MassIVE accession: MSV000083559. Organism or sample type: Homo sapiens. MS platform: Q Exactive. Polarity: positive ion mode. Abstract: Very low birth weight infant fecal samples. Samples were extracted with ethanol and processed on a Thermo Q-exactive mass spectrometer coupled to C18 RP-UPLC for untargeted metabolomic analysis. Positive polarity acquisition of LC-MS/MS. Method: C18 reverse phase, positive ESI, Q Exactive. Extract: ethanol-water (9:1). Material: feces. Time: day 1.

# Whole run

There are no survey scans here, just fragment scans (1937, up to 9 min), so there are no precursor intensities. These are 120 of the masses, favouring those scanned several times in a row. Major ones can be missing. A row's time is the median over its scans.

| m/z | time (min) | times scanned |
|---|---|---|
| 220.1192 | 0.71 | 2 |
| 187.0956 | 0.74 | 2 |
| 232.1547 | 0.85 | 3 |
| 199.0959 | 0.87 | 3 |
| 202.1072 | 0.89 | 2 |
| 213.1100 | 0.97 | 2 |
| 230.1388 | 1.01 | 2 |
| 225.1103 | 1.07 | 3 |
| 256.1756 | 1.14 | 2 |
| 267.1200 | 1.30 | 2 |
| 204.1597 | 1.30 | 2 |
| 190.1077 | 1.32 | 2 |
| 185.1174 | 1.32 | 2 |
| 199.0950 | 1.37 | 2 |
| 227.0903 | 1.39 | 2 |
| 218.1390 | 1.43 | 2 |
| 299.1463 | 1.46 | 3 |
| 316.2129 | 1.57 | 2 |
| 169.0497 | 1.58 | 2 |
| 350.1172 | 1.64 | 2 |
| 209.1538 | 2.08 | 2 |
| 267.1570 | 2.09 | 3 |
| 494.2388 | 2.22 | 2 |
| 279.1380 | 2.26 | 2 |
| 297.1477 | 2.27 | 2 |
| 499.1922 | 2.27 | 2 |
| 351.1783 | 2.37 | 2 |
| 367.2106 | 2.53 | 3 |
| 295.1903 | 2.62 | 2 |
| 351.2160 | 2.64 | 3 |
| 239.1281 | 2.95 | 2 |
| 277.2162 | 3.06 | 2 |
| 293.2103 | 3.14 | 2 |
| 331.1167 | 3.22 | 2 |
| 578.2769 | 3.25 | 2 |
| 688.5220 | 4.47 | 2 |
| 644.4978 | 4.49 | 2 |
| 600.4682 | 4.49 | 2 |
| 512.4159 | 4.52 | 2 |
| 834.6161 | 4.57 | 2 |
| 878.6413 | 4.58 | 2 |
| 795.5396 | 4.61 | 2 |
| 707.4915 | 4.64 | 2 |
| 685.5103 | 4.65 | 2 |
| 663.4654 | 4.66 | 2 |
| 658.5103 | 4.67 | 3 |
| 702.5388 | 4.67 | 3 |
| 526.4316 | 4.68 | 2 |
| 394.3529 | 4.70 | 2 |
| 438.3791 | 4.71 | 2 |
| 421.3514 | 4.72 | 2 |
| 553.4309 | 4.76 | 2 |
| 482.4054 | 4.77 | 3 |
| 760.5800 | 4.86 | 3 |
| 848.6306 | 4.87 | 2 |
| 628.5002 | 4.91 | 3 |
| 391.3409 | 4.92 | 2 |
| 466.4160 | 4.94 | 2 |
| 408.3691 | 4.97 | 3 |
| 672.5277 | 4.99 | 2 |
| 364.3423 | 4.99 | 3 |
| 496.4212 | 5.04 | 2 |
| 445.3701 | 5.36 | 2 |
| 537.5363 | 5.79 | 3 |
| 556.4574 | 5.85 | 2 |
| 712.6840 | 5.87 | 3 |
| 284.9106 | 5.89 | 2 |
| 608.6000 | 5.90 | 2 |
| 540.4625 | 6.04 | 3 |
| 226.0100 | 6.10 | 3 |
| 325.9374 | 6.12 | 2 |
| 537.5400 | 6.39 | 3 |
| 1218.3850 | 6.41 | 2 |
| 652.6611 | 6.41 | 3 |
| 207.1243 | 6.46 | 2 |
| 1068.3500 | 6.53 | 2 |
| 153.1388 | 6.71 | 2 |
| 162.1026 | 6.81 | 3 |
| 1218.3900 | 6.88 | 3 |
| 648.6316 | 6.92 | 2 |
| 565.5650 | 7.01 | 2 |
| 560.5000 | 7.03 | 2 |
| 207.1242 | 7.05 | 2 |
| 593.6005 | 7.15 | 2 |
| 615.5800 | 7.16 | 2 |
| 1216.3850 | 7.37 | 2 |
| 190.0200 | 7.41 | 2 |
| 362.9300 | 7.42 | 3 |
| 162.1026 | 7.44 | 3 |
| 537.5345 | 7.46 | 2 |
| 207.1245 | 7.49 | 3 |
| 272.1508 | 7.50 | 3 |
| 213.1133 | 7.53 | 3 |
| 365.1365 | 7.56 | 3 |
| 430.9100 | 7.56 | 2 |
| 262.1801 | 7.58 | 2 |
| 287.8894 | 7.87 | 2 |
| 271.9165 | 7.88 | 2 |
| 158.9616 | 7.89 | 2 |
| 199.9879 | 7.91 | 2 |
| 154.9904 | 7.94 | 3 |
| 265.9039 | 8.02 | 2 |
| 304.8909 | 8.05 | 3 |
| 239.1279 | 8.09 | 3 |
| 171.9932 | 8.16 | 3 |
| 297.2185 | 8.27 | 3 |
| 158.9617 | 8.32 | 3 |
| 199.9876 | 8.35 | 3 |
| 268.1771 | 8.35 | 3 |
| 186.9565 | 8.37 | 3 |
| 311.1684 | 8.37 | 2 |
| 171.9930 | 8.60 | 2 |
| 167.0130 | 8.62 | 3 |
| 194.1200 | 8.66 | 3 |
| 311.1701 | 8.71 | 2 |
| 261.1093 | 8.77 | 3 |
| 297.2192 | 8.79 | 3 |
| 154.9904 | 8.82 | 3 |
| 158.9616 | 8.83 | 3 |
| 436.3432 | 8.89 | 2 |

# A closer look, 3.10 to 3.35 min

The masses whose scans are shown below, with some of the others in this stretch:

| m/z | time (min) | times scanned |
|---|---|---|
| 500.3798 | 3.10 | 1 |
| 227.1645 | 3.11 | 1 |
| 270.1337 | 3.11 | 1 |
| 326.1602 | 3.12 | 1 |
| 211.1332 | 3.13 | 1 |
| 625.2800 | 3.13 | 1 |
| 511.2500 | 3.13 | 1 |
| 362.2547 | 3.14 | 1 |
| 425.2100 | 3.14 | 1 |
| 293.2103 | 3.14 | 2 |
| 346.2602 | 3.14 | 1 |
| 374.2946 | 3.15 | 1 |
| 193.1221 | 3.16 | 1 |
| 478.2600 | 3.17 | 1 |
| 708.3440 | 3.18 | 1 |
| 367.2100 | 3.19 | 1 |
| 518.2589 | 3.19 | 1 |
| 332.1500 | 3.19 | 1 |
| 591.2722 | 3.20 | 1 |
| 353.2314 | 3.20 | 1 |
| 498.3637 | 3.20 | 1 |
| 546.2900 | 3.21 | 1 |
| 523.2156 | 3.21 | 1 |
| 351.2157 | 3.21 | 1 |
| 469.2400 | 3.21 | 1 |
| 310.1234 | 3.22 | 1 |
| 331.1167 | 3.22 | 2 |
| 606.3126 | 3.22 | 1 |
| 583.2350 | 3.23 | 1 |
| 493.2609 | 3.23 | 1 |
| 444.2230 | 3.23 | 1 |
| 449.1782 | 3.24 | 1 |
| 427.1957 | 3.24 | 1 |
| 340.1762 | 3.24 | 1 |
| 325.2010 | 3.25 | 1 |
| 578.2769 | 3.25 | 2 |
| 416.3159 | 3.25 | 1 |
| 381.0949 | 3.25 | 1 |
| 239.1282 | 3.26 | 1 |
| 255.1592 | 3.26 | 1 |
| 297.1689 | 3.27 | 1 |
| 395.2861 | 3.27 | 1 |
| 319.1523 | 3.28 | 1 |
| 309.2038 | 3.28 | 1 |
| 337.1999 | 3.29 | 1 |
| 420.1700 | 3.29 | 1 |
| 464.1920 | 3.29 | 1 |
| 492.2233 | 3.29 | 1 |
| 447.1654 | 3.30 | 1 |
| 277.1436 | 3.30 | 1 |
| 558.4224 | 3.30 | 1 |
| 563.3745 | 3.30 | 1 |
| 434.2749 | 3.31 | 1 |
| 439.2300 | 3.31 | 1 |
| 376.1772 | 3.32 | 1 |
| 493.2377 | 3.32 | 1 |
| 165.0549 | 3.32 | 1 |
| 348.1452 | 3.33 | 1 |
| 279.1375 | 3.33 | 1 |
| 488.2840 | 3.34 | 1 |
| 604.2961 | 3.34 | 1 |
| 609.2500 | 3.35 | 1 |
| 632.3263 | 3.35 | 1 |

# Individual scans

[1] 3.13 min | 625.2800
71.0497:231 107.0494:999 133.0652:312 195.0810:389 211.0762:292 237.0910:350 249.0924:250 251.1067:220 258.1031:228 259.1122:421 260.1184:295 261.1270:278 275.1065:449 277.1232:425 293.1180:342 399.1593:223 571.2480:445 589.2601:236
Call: Likely formula C38H40O8 ([M+H]+, ion C38H41O8+). Confidence 0.73.
Peak formulas, by exact mass: 589.2601: C38H37O6+ (loss of 2 H2O); 571.2480: C38H35O5+ (loss of 3 H2O); 399.1593: C26H23O4+; 293.1180: C19H17O3+; 277.1232: C19H17O2+; 275.1065: C19H15O2+; 261.1270: C19H17O+; 260.1184: C19H16O+•; 259.1122: C19H15O+; 258.1031: C19H14O+•; 251.1067: C17H15O2+; 249.0924: C17H13O2+; 237.0910: C16H13O2+; 211.0762: C14H11O2+; 195.0810: C14H11O+; 133.0652: C9H9O+; 107.0494: C7H7O+; 71.0497: C4H7O+

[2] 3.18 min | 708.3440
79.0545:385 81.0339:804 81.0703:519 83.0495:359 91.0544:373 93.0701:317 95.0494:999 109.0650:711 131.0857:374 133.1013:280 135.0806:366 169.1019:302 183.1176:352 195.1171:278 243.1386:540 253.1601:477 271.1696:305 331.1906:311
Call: Likely formula C32H50O16 ([M+NH4]+, ion C32H54NO16+). Confidence 0.85.
Peak formulas, by exact mass: 331.1906: C20H27O4+; 271.1696: C18H23O2+; 253.1601: C18H21O+; 243.1386: C16H19O2+; 195.1171: C15H15+; 183.1176: C14H15+; 169.1019: C13H13+; 135.0806: C9H11O+; 133.1013: C10H13+; 131.0857: C10H11+; 109.0650: C7H9O+; 95.0494: C6H7O+; 93.0701: C7H9+; 91.0544: C7H7+; 83.0495: C5H7O+; 81.0703: C6H9+; 81.0339: C5H5O+; 79.0545: C6H7+

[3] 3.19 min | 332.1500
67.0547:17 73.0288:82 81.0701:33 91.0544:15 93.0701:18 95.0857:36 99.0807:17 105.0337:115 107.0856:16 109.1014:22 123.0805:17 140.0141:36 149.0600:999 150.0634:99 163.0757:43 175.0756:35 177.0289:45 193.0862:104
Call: [M+NH4]+ of C18H18O5; best candidate, uncertain: Diethylene glycol dibenzoate, O=C(OCCOCCOC(=O)c1ccccc1)c1ccccc1. Confidence 0.66. Likely class: Benzene and substituted derivatives.
Peak formulas, by exact mass: 193.0862: C11H13O3+; 163.0757: C10H11O2+; 149.0600: C9H9O2+; 105.0337: C7H5O+; 73.0288: C3H5O2+
Ranked candidates for C18H18O5 [M+NH4]+: Diethylene glycol dibenzoate, O=C(OCCOCCOC(=O)c1ccccc1)c1ccccc1, p=66%; something else, p=34%

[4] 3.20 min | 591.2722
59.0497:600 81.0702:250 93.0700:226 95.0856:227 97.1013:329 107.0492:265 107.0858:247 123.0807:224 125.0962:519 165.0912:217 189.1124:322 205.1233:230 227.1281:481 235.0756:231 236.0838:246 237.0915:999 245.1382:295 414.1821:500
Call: Low-mass fragments fit 107.0858 C8H11+, 97.1013 C7H13+, 95.0856 C7H11+, 93.0700 C7H9+, 81.0702 C6H9+, 59.0497 C3H7O+. Candidate ion formulas, none certain: C31H44O9P+, score 0.10.

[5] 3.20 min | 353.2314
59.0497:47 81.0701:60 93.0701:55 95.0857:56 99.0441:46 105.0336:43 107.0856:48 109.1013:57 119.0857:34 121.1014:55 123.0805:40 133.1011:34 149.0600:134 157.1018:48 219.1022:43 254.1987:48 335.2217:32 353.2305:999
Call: Likely formula C20H32O5 ([M+H]+, ion C20H33O5+). This scan alone may not settle the call. Confidence 0.78.
Peak formulas, by exact mass: 353.2305: C20H33O5+ precursor; 335.2217: C20H31O4+ (loss of H2O); 157.1018: C12H13+; 149.0600: C9H9O2+; 133.1011: C10H13+; 123.0805: C8H11O+; 121.1014: C9H13+; 119.0857: C9H11+; 109.1013: C8H13+; 107.0856: C8H11+; 105.0336: C7H5O+; 99.0441: C5H7O2+; 95.0857: C7H11+; 93.0701: C7H9+; 81.0701: C6H9+; 59.0497: C3H7O+
Ranked candidates for C20H32O5 [M+H]+: Thromboxane A2, CCCCCC(O)C=CC1OC2CC(O2)C1CC=CCCCC(=O)O, p=33%; something else, p=67%

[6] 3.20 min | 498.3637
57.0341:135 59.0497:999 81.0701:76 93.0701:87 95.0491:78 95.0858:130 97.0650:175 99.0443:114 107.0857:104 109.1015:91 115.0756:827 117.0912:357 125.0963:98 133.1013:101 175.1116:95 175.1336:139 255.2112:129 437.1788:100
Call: Likely formula C24H48O9 ([M+NH4]+, ion C24H52NO9+). Confidence 0.77.
Peak formulas, by exact mass: 255.2112: C19H27+; 175.1336: C9H19O3+; 175.1116: C12H15O+; 133.1013: C10H13+; 125.0963: C8H13O+; 117.0912: C6H13O2+; 115.0756: C6H11O2+; 109.1015: C8H13+; 107.0857: C8H11+; 99.0443: C5H7O2+; 97.0650: C6H9O+; 95.0858: C7H11+; 95.0491: C6H7O+; 93.0701: C7H9+; 81.0701: C6H9+; 59.0497: C3H7O+; 57.0341: C3H5O+

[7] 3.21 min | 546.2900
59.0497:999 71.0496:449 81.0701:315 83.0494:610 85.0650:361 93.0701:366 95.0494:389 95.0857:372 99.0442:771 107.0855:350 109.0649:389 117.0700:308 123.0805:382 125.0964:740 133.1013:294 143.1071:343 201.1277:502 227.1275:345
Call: Tentative composition C24H45NNaO11+. This ion alone may not settle the call. Confidence 0.69.
Peak formulas, by exact mass: 227.1275: C12H19O4+; 201.1277: C14H17O+; 143.1071: C8H15O2+; 133.1013: C10H13+; 125.0964: C8H13O+; 123.0805: C8H11O+; 117.0700: C9H9+; 109.0649: C7H9O+; 107.0855: C8H11+; 99.0442: C5H7O2+; 95.0857: C7H11+; 95.0494: C6H7O+; 93.0701: C7H9+; 85.0650: C5H9O+; 83.0494: C5H7O+; 81.0701: C6H9+; 71.0496: C4H7O+; 59.0497: C3H7O+

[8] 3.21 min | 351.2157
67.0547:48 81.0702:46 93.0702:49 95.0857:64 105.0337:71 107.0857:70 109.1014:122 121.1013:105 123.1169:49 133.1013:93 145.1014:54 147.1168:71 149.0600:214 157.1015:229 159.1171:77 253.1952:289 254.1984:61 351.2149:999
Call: Composition C20H31O5+; not identified further. This scan alone may not settle the call. Confidence 0.91.
Peak formulas, by exact mass: 351.2149: C20H31O5+ precursor; 253.1952: C19H25+; 159.1171: C12H15+; 157.1015: C12H13+; 149.0600: C9H9O2+; 147.1168: C11H15+; 145.1014: C11H13+; 133.1013: C10H13+; 123.1169: C9H15+; 121.1013: C9H13+; 109.1014: C8H13+; 107.0857: C8H11+; 105.0337: C7H5O+; 95.0857: C7H11+; 93.0702: C7H9+; 81.0702: C6H9+; 67.0547: C5H7+

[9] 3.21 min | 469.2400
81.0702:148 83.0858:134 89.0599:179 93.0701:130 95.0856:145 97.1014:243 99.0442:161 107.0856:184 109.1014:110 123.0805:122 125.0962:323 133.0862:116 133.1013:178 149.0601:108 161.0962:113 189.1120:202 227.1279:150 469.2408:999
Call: Likely formula C22H38O9 ([M+Na]+, ion C22H38NaO9+). This scan alone may not settle the call. Confidence 0.85.
Peak formulas, by exact mass: 469.2408: C22H38NaO9+ precursor; 227.1279: C12H19O4+; 189.1120: C9H17O4+; 161.0962: C11H13O+; 149.0601: C9H9O2+; 133.1013: C10H13+; 133.0862: C6H13O3+; 125.0962: C8H13O+; 123.0805: C8H11O+; 109.1014: C8H13+; 107.0856: C8H11+; 99.0442: C5H7O2+; 97.1014: C7H13+; 95.0856: C7H11+; 93.0701: C7H9+; 89.0599: C4H9O2+; 83.0858: C6H11+; 81.0702: C6H9+

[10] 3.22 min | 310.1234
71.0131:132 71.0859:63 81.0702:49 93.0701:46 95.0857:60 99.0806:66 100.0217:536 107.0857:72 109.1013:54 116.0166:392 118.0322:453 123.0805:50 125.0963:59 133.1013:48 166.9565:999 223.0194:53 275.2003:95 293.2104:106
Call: Likely formula C12H24NO4PS ([M+H]+, ion C12H25NO4PS+). This scan alone may not settle the call. Confidence 0.74.
Peak formulas, by exact mass: 223.0194: C7H12O4PS+ (loss of C5H13N); 166.9565: C3H4O4PS+; 133.1013: C10H13+; 125.0963: C8H13O+; 123.0805: C8H11O+; 118.0322: C4H8NOS+; 116.0166: C4H6NOS+; 109.1013: C8H13+; 107.0857: C8H11+; 100.0217: C4H6NS+; 99.0806: C6H11O+; 95.0857: C7H11+; 93.0701: C7H9+; 81.0702: C6H9+; 71.0859: C5H11+

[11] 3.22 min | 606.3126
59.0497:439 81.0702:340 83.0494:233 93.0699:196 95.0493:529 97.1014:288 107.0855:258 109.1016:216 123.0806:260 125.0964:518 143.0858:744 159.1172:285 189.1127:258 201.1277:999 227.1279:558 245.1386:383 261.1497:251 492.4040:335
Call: Low-mass fragments fit 159.1172 C12H15+, 143.0858 C11H11+, 109.1016 C8H13+, 107.0855 C8H11+, 97.1014 C7H13+, 93.0699 C7H9+, 81.0702 C6H9+, 59.0497 C3H7O+. Candidate ion formulas, none certain: C28H48NO13+, score 0.33.

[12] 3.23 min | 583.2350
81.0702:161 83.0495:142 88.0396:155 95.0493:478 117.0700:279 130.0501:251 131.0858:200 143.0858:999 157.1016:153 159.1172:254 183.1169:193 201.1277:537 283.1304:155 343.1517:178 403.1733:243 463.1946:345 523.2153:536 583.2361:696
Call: Tentative composition C26H40NaO13+. Confidence 0.74.
Peak formulas, by exact mass: 583.2361: C26H40NaO13+ precursor; 523.2153: C24H36NaO11+ (loss of C2H4O2); 403.1733: C20H28NaO7+; 343.1517: C18H24NaO5+; 283.1304: C16H20NaO3+; 201.1277: C14H17O+; 183.1169: C14H15+; 159.1172: C12H15+; 157.1016: C12H13+; 143.0858: C11H11+; 131.0858: C10H11+; 117.0700: C9H9+; 95.0493: C6H7O+; 83.0495: C5H7O+; 81.0702: C6H9+

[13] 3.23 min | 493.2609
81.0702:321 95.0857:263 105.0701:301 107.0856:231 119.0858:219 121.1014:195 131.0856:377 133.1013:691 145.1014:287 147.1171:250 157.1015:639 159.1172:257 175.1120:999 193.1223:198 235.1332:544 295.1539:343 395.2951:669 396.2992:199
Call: Tentative composition C27H41O6S+. This ion alone may not settle the call. Confidence 0.54.
Peak formulas, by exact mass: 395.2951: C27H39O2+ (loss of H2O4S); 295.1539: C16H23O5+; 235.1332: C14H19O3+; 193.1223: C12H17O2+; 175.1120: C12H15O+; 159.1172: C12H15+; 157.1015: C12H13+; 147.1171: C11H15+; 145.1014: C11H13+; 133.1013: C10H13+; 131.0856: C10H11+; 121.1014: C9H13+; 119.0858: C9H11+; 107.0856: C8H11+; 105.0701: C8H9+; 95.0857: C7H11+; 81.0702: C6H9+

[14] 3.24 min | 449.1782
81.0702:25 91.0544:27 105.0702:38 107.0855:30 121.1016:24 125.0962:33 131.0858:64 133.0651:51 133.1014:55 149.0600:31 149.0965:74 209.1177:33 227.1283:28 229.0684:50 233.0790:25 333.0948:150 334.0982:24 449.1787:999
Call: Tentative composition C21H30NaO9+. This ion alone may not settle the call. Confidence 0.73.
Peak formulas, by exact mass: 449.1787: C21H30NaO9+ precursor; 333.0948: C15H18NaO7+; 233.0790: C11H14NaO4+; 229.0684: C8H14NaO6+; 227.1283: C12H19O4+; 209.1177: C12H17O3+; 149.0965: C10H13O+; 149.0600: C9H9O2+; 133.1014: C10H13+; 133.0651: C9H9O+; 131.0858: C10H11+; 125.0962: C8H13O+; 121.1016: C9H13+; 107.0855: C8H11+; 105.0702: C8H9+; 91.0544: C7H7+; 81.0702: C6H9+

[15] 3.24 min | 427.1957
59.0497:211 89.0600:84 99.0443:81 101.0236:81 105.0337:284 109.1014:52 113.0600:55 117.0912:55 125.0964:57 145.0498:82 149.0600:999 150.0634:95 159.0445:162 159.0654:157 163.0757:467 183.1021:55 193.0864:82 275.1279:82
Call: Tentative composition C19H32NaO9+. This spectrum alone may not be enough to confirm it. Confidence 0.52.
Peak formulas, by exact mass: 275.1279: C16H19O4+; 193.0864: C11H13O3+; 183.1021: C10H15O3+; 163.0757: C10H11O2+; 159.0654: C7H11O4+; 159.0445: C10H7O2+; 149.0600: C9H9O2+; 145.0498: C6H9O4+; 125.0964: C8H13O+; 117.0912: C6H13O2+; 113.0600: C6H9O2+; 109.1014: C8H13+; 105.0337: C7H5O+; 101.0236: C4H5O3+; 99.0443: C5H7O2+; 89.0600: C4H9O2+; 59.0497: C3H7O+

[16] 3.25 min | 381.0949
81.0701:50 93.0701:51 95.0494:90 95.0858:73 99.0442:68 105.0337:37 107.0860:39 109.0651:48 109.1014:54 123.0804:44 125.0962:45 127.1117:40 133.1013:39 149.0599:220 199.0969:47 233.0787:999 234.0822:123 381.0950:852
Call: Tentative composition C19H18NaO7+. This scan alone may not settle the call. Confidence 0.68.
Peak formulas, by exact mass: 381.0950: C19H18NaO7+ precursor; 233.0787: C11H14NaO4+; 149.0599: C9H9O2+; 125.0962: C8H13O+; 123.0804: C8H11O+; 109.1014: C8H13+; 109.0651: C7H9O+; 99.0442: C5H7O2+; 95.0858: C7H11+; 95.0494: C6H7O+; 93.0701: C7H9+; 81.0701: C6H9+

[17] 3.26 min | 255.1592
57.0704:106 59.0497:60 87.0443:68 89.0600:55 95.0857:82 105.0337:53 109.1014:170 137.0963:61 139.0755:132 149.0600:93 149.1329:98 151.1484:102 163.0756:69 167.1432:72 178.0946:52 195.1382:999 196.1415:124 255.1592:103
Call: Likely formula C14H22O4 ([M+H]+, ion C14H23O4+). Confidence 0.87.
Peak formulas, by exact mass: 255.1592: C14H23O4+ precursor; 195.1382: C12H19O2+ (loss of C2H4O2); 167.1432: C11H19O+ (loss of C3H4O3); 151.1484: C11H19+; 149.1329: C11H17+; 139.0755: C8H11O2+; 137.0963: C9H13O+; 109.1014: C8H13+; 105.0337: C7H5O+; 95.0857: C7H11+; 87.0443: C4H7O2+; 59.0497: C3H7O+; 57.0704: C4H9+

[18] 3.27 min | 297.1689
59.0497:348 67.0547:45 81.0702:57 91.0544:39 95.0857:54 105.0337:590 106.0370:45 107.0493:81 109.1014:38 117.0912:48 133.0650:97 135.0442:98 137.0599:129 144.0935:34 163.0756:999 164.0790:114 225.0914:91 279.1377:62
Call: Likely formula C16H24O5 ([M+H]+, ion C16H25O5+). Confidence 0.89. Likely class: Benzene and substituted derivatives.
Peak formulas, by exact mass: 163.0756: C10H11O2+; 137.0599: C8H9O2+; 135.0442: C8H7O2+; 133.0650: C9H9O+; 117.0912: C6H13O2+; 107.0493: C7H7O+; 105.0337: C7H5O+; 95.0857: C7H11+; 81.0702: C6H9+; 67.0547: C5H7+; 59.0497: C3H7O+
Ranked candidates for C16H24O5 [M+H]+: CC(CO)OCC(C)OCC(C)OC(=O)c1ccccc1, p=18%; 2-[2-(2-hydroxypropoxy)propoxy]propyl benzoate, CC(O)COC(C)COC(C)COC(=O)c1ccccc1, p=5%; something else, p=77%

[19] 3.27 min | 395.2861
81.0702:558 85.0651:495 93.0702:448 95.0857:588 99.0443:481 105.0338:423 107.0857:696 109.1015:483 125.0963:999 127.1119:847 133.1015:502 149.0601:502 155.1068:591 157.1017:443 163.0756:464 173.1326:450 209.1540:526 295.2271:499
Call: Low-mass fragments fit 173.1326 C13H17+, 157.1017 C12H13+, 133.1015 C10H13+, 109.1015 C8H13+, 107.0857 C8H11+, 95.0857 C7H11+, 93.0702 C7H9+, 85.0651 C5H9O+, 81.0702 C6H9+.

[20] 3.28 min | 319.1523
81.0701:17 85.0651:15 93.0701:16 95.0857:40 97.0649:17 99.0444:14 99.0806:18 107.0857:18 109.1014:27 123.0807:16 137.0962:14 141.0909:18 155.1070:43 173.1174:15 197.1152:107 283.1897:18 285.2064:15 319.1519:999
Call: Elutes with scan 18, and the two masses fit one molecule, C16H24O5, as [M+H]+ there and [M+Na]+ here. From this scan alone: Low-mass fragments fit 109.1014 C8H13+, 107.0857 C8H11+, 95.0857 C7H11+, 93.0701 C7H9+, 81.0701 C6H9+.

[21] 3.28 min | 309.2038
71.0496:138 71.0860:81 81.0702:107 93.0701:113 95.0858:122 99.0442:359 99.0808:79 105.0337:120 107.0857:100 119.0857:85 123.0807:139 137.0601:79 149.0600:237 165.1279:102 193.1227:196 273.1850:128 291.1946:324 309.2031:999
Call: Mass differences fit H2O to 291.1946. Low-mass fragments fit 107.0857 C8H11+, 95.0858 C7H11+, 93.0701 C7H9+, 81.0702 C6H9+, 71.0860 C5H11+, 71.0496 C4H7O+. Candidate ion formulas, none certain: C16H30NaO4+, score 0.13.

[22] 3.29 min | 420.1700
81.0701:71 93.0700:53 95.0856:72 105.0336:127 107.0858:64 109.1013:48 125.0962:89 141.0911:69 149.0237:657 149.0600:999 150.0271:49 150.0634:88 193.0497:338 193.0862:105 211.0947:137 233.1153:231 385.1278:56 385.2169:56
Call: Low-mass fragments fit 107.0858 C8H11+, 95.0856 C7H11+, 93.0700 C7H9+, 81.0701 C6H9+.

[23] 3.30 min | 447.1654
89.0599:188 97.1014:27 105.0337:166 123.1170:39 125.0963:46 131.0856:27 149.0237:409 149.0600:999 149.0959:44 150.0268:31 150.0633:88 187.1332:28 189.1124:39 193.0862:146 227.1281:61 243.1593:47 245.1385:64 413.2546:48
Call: Tentative composition C23H27O9+. Confidence 0.60.
Peak formulas, by exact mass: 245.1385: C12H21O5+; 227.1281: C12H19O4+; 193.0862: C11H13O3+; 149.0959: C10H13O+; 149.0600: C9H9O2+; 149.0237: C8H5O3+; 125.0963: C8H13O+; 105.0337: C7H5O+; 89.0599: C4H9O2+

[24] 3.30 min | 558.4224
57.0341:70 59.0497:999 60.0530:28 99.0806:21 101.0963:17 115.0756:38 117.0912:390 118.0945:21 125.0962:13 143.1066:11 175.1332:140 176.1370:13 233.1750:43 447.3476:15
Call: PPG (9), CC(O)COC(C)COC(C)COC(C)COC(C)COC(C)COC(C)COC(C)COC(C)CO; C27H56O10, [M+NH4]+. No standard was run. Confidence 0.97. Likely class: Organooxygen compounds.
Peak formulas, by exact mass: 233.1750: C12H25O4+; 175.1332: C9H19O3+; 117.0912: C6H13O2+; 59.0497: C3H7O+; 57.0341: C3H5O+
Ranked candidates for C27H56O10 [M+NH4]+: PPG (9), CC(O)COC(C)COC(C)COC(C)COC(C)COC(C)COC(C)COC(C)COC(C)CO, p=97%; something else, p=3%

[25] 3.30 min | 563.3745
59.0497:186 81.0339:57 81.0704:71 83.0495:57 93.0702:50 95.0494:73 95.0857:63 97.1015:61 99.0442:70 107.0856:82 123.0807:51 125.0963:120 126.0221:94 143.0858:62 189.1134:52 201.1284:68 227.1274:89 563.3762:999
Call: Appears at about the same time as scan 24, and together they fit one molecule, C27H56O10, as [M+NH4]+ there and [M+Na]+ here. From this scan alone: Low-mass fragments fit 143.0858 C11H11+, 107.0856 C8H11+, 97.1015 C7H13+, 95.0857 C7H11+, 93.0702 C7H9+, 83.0495 C5H7O+, 81.0704 C6H9+, 81.0339 C5H5O+, 59.0497 C3H7O+.

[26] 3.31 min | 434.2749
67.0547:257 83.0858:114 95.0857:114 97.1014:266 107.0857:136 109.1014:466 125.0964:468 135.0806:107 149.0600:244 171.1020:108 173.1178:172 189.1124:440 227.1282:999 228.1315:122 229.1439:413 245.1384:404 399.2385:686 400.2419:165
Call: Likely formula C21H36O8 ([M+NH4]+, ion C21H40NO8+). Confidence 0.97.
Peak formulas, by exact mass: 399.2385: C21H35O7+ (loss of H2O + NH3); 245.1384: C12H21O5+; 229.1439: C12H21O4+; 227.1282: C12H19O4+; 189.1124: C9H17O4+; 173.1178: C9H17O3+; 171.1020: C9H15O3+; 149.0600: C9H9O2+; 135.0806: C9H11O+; 125.0964: C8H13O+; 109.1014: C8H13+; 107.0857: C8H11+; 97.1014: C7H13+; 95.0857: C7H11+; 83.0858: C6H11+; 67.0547: C5H7+

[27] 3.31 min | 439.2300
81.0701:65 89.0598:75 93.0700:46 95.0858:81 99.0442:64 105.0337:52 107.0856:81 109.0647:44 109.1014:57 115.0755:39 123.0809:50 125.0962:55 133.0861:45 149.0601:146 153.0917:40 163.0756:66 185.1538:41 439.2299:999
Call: Elutes with scan 26, and together they fit one molecule, C21H36O8, as [M+NH4]+ there and [M+Na]+ here. That would make the ion C21H36NaO8+.
Peak formulas, by exact mass: 439.2299: C21H36NaO8+ precursor; 185.1538: C11H21O2+; 163.0756: C10H11O2+; 153.0917: C9H13O2+; 149.0601: C9H9O2+; 133.0861: C6H13O3+; 125.0962: C8H13O+; 123.0809: C8H11O+; 115.0755: C6H11O2+; 109.1014: C8H13+; 109.0647: C7H9O+; 107.0856: C8H11+; 105.0337: C7H5O+; 99.0442: C5H7O2+; 95.0858: C7H11+; 93.0700: C7H9+; 89.0598: C4H9O2+; 81.0701: C6H9+

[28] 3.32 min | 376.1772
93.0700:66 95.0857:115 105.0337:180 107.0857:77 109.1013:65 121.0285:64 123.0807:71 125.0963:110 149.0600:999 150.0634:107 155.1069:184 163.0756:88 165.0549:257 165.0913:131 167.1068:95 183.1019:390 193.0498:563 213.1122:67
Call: Tentative composition C20H26NO6+. This scan alone may not settle the call. Confidence 0.75.
Peak formulas, by exact mass: 213.1122: C11H17O4+; 193.0498: C10H9O4+; 183.1019: C10H15O3+; 167.1068: C10H15O2+; 165.0913: C10H13O2+; 165.0549: C9H9O3+; 163.0756: C10H11O2+; 155.1069: C9H15O2+; 149.0600: C9H9O2+; 125.0963: C8H13O+; 123.0807: C8H11O+; 121.0285: C7H5O2+; 109.1013: C8H13+; 107.0857: C8H11+; 105.0337: C7H5O+; 95.0857: C7H11+; 93.0700: C7H9+

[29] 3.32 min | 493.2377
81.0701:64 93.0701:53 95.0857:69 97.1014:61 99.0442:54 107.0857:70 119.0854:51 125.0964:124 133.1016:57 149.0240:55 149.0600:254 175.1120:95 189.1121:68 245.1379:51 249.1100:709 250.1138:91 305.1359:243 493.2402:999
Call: Tentative composition C24H38NaO9+. This scan alone may not settle the call. Confidence 0.67.
Peak formulas, by exact mass: 493.2402: C24H38NaO9+ precursor; 305.1359: C15H22NaO5+; 249.1100: C12H18NaO4+; 245.1379: C12H21O5+; 189.1121: C9H17O4+; 175.1120: C12H15O+; 149.0600: C9H9O2+; 149.0240: C8H5O3+; 133.1016: C10H13+; 125.0964: C8H13O+; 119.0854: C9H11+; 107.0857: C8H11+; 99.0442: C5H7O2+; 97.1014: C7H13+; 95.0857: C7H11+; 93.0701: C7H9+; 81.0701: C6H9+

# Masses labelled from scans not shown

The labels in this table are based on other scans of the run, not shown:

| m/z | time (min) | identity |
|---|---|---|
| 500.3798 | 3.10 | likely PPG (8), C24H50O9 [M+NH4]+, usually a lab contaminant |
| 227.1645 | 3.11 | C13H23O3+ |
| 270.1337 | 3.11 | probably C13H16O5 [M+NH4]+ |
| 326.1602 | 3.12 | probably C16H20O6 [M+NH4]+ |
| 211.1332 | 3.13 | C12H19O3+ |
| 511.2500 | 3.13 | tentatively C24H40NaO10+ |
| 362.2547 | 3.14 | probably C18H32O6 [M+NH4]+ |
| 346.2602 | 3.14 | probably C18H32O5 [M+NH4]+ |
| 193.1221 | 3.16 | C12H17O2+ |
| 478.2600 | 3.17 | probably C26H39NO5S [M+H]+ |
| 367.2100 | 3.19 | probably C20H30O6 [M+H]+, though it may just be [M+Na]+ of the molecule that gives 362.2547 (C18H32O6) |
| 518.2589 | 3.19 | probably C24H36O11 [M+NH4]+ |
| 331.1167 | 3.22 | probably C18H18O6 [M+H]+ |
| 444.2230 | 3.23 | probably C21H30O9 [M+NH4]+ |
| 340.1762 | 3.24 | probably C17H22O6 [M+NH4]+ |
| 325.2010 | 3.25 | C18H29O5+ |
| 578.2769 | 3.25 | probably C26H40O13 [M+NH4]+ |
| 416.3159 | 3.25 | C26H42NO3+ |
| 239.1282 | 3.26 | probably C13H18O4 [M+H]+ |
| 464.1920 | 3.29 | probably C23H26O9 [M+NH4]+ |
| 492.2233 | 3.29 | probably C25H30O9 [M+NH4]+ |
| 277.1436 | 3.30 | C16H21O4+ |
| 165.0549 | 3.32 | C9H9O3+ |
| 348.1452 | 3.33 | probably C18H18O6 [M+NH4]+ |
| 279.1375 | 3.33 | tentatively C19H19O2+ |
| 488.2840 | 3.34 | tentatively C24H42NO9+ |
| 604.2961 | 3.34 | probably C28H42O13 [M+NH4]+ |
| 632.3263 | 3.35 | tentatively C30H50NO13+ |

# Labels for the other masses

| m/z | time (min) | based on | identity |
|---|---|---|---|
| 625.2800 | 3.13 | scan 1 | probably C38H40O8 [M+H]+ |
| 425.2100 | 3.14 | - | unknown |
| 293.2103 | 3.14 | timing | probably [M+H-2H2O]+ of the molecule that gives 346.2602 (C18H32O5) |
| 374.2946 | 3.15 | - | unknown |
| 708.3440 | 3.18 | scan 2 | probably C32H50O16 [M+NH4]+ |
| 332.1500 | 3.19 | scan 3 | tentatively Diethylene glycol dibenzoate, C18H18O5 [M+NH4]+, usually a lab contaminant |
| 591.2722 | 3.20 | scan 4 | unknown |
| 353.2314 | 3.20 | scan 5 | probably C20H32O5 [M+H]+ |
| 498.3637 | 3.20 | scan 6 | probably C24H48O9 [M+NH4]+ |
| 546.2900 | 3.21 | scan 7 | tentatively C24H45NNaO11+ |
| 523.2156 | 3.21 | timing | probably [M+Na]+ of the molecule that gives 518.2589 (C24H36O11) |
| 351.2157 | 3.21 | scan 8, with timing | probably C20H31O5+, though it may just be [M+Na]+ of the molecule that gives 346.2602 (C18H32O5) |
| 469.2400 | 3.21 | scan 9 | probably C22H38O9 [M+Na]+ |
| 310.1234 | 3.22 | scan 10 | probably C12H24NO4PS [M+H]+ |
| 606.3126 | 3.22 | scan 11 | unknown |
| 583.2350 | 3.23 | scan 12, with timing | probably [M+Na]+ of the molecule that gives 578.2769 (C26H40O13) |
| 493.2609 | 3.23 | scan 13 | tentatively C27H41O6S+ |
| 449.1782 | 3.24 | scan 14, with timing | probably [M+Na]+ of the molecule that gives 444.2230 (C21H30O9) |
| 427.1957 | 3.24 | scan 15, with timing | tentatively C19H32NaO9+, though it may just be [M+H]+ of the molecule that gives 444.2230 (C21H30O9) |
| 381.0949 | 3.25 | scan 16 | tentatively C19H18NaO7+ |
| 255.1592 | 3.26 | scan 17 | probably C14H22O4 [M+H]+ |
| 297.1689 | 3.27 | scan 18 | probably C16H24O5 [M+H]+ |
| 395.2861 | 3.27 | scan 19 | unknown |
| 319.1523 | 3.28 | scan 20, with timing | probably [M+Na]+ of the molecule that gives 297.1689 (C16H24O5) |
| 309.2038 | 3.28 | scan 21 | unknown |
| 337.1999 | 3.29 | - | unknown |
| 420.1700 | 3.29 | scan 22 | unknown |
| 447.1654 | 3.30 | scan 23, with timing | probably [M+H]+ of the molecule that gives 464.1920 (C23H26O9) |
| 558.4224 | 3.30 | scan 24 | PPG (9), C27H56O10 [M+NH4]+, usually a lab contaminant |
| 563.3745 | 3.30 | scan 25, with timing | probably [M+Na]+ of the molecule that gives 558.4224 (PPG (9)), usually a lab contaminant |
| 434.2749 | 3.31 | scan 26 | probably C21H36O8 [M+NH4]+ |
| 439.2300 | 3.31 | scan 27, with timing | probably [M+Na]+ of the molecule that gives 434.2749 (C21H36O8) |
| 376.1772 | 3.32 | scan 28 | tentatively C20H26NO6+ |
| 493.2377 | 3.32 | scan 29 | tentatively C24H38NaO9+ |
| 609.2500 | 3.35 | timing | probably [M+Na]+ of the molecule that gives 604.2961 (C28H42O13) |

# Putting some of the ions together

- At 3.14 min, 2 masses probably come from one molecule, C18H32O5: 346.2602 [M+NH4]+ and 293.2103 [M+H-2H2O]+.
- At 3.19 min, 2 masses probably come from one molecule, C24H36O11: 518.2589 [M+NH4]+ and 523.2156 [M+Na]+.
- At 3.23 min, 2 masses probably come from one molecule, C21H30O9: 444.2230 [M+NH4]+ and 449.1782 [M+Na]+.
- At 3.25 min, 2 masses probably come from one molecule, C26H40O13: 578.2769 [M+NH4]+ and 583.2350 [M+Na]+.
- At 3.27 min, 2 masses probably come from one molecule, C16H24O5: 297.1689 [M+H]+ and 319.1523 [M+Na]+.
- At 3.29 min, 2 masses probably come from one molecule, C23H26O9: 464.1920 [M+NH4]+ and 447.1654 [M+H]+.
- At 3.30 min, 2 masses probably come from one molecule, PPG (9) (C27H56O10), usually a lab contaminant: 558.4224 [M+NH4]+ and 563.3745 [M+Na]+.
- At 3.31 min, 2 masses probably come from one molecule, C21H36O8: 434.2749 [M+NH4]+ and 439.2300 [M+Na]+.
- At 3.34 min, 2 masses probably come from one molecule, C28H42O13: 604.2961 [M+NH4]+ and 609.2500 [M+Na]+.